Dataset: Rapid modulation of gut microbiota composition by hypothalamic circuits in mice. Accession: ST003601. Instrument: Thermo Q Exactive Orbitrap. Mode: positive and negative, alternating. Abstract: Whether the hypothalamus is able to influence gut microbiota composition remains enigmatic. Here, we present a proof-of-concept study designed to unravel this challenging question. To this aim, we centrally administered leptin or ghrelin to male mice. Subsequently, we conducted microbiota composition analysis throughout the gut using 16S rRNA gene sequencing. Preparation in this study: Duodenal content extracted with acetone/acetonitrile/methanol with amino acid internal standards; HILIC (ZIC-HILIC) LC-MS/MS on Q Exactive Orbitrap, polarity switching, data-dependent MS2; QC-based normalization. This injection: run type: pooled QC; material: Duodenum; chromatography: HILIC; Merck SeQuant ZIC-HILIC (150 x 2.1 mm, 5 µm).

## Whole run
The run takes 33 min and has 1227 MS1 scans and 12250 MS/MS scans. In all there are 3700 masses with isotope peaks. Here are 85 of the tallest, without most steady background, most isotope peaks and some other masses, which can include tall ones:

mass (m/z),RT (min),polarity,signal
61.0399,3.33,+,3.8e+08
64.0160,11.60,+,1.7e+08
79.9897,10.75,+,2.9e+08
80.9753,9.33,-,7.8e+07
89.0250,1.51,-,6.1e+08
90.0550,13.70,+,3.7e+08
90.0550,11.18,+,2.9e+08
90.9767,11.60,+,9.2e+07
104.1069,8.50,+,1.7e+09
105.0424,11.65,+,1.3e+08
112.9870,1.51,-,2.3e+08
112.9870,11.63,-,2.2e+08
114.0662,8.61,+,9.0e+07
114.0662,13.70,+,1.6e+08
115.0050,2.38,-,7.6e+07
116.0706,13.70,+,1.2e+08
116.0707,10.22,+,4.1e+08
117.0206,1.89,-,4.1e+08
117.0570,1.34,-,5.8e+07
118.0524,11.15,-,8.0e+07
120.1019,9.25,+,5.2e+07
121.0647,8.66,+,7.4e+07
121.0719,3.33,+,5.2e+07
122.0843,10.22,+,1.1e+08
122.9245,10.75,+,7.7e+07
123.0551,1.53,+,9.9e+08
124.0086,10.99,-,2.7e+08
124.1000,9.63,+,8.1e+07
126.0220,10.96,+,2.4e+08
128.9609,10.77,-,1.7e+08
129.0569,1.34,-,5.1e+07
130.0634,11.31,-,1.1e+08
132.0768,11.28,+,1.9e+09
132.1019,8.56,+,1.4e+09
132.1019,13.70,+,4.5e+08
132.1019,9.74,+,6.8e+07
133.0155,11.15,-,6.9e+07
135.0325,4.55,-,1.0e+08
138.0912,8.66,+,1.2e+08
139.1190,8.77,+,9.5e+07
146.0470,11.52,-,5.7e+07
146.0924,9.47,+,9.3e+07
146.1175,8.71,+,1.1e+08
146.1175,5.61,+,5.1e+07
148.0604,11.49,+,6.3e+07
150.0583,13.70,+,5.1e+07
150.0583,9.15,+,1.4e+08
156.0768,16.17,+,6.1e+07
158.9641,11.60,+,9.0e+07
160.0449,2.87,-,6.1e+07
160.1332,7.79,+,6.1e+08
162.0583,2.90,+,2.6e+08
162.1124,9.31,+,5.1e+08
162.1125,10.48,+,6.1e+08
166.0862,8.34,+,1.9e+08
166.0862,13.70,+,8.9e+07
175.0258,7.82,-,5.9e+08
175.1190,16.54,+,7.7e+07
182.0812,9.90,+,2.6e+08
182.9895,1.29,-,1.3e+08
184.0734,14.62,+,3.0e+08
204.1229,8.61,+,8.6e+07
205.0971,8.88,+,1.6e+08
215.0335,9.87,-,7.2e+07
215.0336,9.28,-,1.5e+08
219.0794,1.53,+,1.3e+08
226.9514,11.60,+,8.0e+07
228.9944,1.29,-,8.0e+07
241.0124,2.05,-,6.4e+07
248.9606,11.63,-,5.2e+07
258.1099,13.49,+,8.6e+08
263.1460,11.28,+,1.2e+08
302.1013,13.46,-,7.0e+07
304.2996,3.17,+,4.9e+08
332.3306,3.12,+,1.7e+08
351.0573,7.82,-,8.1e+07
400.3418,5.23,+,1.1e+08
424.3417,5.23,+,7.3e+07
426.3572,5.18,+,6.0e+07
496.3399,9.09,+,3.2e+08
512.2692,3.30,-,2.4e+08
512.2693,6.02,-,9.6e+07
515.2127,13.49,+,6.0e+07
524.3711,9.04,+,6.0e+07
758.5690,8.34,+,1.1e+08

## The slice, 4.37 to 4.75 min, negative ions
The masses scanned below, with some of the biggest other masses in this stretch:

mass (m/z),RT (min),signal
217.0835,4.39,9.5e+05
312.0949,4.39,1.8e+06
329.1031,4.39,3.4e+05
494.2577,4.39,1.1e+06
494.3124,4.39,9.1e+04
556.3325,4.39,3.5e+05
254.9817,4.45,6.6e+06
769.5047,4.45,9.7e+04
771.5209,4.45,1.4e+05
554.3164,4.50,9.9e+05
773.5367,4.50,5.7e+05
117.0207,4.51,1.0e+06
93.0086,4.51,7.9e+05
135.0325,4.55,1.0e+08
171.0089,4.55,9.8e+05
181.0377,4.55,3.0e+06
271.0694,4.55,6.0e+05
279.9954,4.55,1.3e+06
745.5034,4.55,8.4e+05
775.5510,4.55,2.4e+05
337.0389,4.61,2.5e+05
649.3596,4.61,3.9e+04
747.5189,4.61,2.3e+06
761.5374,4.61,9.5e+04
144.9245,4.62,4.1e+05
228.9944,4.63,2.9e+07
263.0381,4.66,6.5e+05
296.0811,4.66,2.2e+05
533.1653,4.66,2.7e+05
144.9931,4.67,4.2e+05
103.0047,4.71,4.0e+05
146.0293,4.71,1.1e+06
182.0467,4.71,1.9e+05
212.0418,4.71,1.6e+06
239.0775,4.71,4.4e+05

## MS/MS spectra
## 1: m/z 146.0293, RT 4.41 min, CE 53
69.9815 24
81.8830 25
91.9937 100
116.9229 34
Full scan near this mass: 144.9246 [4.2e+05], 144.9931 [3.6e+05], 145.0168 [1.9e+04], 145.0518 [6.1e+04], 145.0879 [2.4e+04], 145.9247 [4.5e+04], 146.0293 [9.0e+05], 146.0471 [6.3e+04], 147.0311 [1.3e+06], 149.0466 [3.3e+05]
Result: Likely inorganic or metal-containing ion. Estimated probability 0.65.

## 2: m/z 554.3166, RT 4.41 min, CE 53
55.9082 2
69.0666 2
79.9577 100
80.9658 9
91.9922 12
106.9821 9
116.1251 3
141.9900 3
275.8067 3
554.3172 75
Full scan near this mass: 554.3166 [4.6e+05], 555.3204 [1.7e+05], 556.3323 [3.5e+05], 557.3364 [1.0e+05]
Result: C29H48NO7S-; most likely C29H49NO7S as [M-H]-. No structure assigned. Estimated probability 0.83. Class: Steroids and steroid derivatives. A better scan would help confirm this.
Fragment ions:
- 80.9658 HO3S-
- 554.3172 C29H48NO7S- precursor

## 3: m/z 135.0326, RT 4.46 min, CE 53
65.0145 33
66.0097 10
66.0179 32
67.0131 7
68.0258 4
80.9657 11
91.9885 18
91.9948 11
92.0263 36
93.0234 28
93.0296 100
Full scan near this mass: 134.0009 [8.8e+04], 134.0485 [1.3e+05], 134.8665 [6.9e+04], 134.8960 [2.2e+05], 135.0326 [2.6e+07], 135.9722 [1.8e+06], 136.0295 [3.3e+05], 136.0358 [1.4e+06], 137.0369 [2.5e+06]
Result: Ion formula probably C5H3N4O-. Some main peaks are unassigned, so the spectrum may be mixed.

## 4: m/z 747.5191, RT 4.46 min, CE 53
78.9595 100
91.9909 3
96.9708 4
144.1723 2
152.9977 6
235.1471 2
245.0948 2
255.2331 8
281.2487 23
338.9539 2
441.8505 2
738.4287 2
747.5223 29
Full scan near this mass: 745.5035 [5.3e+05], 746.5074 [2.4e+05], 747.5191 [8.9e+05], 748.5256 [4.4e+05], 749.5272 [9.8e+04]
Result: Likely the lipid PA 36:1 (C39H75O8P, [M+HCOO]-). A better scan would help confirm this. Estimated probability 0.75.
Fragment ions:
- 78.9595 O3P-
- 255.2331 C16H31O2-
- 281.2487 C18H33O2-
- 747.5223 C40H76O10P- precursor

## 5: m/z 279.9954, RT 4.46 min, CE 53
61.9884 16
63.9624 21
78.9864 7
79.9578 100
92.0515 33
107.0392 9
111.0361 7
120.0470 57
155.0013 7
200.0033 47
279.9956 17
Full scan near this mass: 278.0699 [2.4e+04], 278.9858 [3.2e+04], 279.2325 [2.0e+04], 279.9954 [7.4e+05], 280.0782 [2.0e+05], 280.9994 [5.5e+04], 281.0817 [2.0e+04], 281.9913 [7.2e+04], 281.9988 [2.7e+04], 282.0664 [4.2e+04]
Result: Ion formula probably C8H10NO6S2-. Estimated probability 0.84.
Fragment ions:
- 78.9864 CH3O2S-
- 92.0515 C6H6N-
- 155.0013 C3H7O5S-
- 200.0033 C7H6NO4S- (loss of CH4O2S)
- 279.9956 C8H10NO6S2- precursor

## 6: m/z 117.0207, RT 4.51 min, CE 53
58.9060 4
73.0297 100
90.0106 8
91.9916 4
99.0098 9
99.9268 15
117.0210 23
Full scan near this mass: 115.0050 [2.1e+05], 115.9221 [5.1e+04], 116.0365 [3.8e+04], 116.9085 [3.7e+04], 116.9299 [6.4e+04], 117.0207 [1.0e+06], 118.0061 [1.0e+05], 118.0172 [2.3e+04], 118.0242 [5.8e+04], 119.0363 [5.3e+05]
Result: Ion formula probably C5HN4-. Another ion of the same compound would help confirm this.

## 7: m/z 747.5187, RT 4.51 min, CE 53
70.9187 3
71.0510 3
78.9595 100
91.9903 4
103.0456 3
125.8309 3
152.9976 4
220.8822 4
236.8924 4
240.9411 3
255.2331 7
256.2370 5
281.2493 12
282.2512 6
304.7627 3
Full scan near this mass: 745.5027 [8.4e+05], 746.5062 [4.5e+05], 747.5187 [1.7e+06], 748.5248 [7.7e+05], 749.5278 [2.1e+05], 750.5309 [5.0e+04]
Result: Likely the lipid PA 36:1 (C39H75O8P, [M+HCOO]-). A better scan would help confirm this. Estimated probability 0.75.
Fragment ions:
- 78.9595 O3P-
- 255.2331 C16H31O2-
- 281.2493 C18H33O2-

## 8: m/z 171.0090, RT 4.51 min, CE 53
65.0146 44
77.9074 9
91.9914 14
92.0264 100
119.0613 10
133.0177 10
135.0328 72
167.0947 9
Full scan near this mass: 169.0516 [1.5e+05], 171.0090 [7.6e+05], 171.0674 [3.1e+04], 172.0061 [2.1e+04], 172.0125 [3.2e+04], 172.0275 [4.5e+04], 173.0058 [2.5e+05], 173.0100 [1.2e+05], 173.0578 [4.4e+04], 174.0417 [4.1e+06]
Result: Comes out with scan 3, and together they fit one molecule, C5H4N4O, as [M-H]- there and [M+Cl]- here. Going by this scan only: Losses from the precursor: HCl to 135.0328.

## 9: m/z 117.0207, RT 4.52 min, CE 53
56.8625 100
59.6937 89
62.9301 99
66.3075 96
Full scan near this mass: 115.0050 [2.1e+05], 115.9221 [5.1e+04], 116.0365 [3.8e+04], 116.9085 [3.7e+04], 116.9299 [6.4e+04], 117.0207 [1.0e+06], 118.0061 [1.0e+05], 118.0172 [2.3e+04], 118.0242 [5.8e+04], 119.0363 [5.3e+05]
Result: Ion formula probably C5HN4-. Another ion of the same compound would help confirm this. Some main peaks are unassigned, so the spectrum may be mixed.

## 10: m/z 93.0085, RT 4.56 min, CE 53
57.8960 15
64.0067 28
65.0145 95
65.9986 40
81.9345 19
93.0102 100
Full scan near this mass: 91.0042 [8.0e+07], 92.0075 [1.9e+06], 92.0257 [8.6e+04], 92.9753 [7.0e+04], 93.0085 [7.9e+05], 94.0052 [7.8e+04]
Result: Losses from the precursor: HCN to 65.9986, CO to 65.0145.

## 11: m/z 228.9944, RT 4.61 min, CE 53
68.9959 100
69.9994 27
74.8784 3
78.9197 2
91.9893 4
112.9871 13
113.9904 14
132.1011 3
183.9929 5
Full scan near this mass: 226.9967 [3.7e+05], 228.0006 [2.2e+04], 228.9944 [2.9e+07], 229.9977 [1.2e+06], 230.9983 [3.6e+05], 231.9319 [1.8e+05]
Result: The ion is C4H3F6O4-. Estimated probability 0.97. Class: Organooxygen compounds. A better scan would help confirm this.
Fragment ions:
- 68.9959 CF3-

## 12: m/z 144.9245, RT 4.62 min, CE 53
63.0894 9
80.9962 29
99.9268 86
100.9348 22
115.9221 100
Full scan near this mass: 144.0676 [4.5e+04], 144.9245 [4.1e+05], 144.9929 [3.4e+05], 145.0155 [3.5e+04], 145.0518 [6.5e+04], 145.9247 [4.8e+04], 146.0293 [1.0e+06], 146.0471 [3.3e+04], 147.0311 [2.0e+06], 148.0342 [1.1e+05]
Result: Likely inorganic or metal-containing ion. Estimated probability 0.80. The spectrum may be mixed.

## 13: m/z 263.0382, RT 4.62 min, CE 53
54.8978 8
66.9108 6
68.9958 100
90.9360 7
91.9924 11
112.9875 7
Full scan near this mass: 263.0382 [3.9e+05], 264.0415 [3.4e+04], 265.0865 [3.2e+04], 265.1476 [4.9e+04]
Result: Ion formula probably C7H10F3O7-. Another ion of the same compound would help confirm this. Estimated probability 0.80.
Fragment ions:
- 68.9958 CF3-
- 112.9875 C4HO4-

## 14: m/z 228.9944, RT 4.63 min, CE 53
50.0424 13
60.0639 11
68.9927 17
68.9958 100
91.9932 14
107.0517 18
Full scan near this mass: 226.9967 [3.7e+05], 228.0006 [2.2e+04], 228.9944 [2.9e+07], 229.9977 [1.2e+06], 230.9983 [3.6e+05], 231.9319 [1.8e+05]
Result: The ion is C4H3F6O4-. Estimated probability 0.97. Class: Organooxygen compounds. A better scan would help confirm this.
Fragment ions:
- 68.9958 CF3-

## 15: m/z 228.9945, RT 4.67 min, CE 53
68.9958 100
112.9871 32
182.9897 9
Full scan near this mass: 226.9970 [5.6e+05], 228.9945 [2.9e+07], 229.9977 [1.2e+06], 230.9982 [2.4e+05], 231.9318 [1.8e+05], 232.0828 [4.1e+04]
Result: The ion is C4H3F6O4-. Estimated probability 0.99. Class: Organooxygen compounds.
Fragment ions:
- 68.9958 CF3-
- 182.9897 C3HF6O2- (loss of CH2O2)

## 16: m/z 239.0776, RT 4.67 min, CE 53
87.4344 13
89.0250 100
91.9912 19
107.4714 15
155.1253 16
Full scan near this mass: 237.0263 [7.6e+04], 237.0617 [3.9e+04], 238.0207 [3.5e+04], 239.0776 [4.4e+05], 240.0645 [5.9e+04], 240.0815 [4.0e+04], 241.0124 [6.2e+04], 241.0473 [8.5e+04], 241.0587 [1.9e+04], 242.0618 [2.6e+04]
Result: Ion formula probably C8H15O8-. A better scan would help confirm this. Estimated probability 0.72.
Fragment ions:
- 89.0250 C3H5O3-

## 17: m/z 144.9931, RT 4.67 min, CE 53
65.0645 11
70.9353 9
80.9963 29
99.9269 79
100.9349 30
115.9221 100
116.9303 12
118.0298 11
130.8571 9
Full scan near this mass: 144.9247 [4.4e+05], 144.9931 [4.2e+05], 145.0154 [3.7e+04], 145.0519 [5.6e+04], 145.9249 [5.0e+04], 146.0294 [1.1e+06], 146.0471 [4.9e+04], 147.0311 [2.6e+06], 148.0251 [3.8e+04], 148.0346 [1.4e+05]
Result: Likely inorganic or metal-containing ion. Estimated probability 0.80. The spectrum may be mixed.

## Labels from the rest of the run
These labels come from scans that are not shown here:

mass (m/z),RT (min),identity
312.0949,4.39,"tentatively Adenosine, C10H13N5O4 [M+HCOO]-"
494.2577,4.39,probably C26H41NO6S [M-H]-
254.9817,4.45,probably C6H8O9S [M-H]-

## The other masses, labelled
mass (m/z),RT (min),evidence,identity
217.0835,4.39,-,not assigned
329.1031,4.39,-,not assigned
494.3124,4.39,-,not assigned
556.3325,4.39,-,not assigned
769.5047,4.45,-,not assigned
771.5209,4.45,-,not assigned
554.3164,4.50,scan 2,probably C29H49NO7S [M-H]-
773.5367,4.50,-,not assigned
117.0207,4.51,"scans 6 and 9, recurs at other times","tentatively C5HN4- (perhaps background, or a peak's tail)"
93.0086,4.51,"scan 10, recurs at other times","not assigned (perhaps background, or a peak's tail)"
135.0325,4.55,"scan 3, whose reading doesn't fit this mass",not assigned
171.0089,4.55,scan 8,not assigned
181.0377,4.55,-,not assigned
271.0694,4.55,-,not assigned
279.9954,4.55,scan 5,tentatively C8H10NO6S2-
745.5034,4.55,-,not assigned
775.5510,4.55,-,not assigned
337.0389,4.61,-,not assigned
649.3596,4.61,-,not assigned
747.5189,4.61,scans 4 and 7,"likely PA 36:1, C39H75O8P [M+HCOO]-"
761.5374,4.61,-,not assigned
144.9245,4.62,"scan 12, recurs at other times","probably an inorganic or metal-containing ion (perhaps background, or a peak's tail)"
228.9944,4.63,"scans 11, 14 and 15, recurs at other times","probably C4H3F6O4- (perhaps background, or a peak's tail)"
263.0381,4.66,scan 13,tentatively C7H10F3O7-
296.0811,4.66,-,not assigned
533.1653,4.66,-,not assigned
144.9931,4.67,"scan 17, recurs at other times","probably an inorganic or metal-containing ion (perhaps background, or a peak's tail)"
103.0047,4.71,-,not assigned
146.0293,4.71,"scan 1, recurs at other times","probably an inorganic or metal-containing ion (perhaps background, or a peak's tail)"
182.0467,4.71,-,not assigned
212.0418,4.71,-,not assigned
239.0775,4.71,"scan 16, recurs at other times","tentatively C8H15O8- (perhaps background, or a peak's tail)"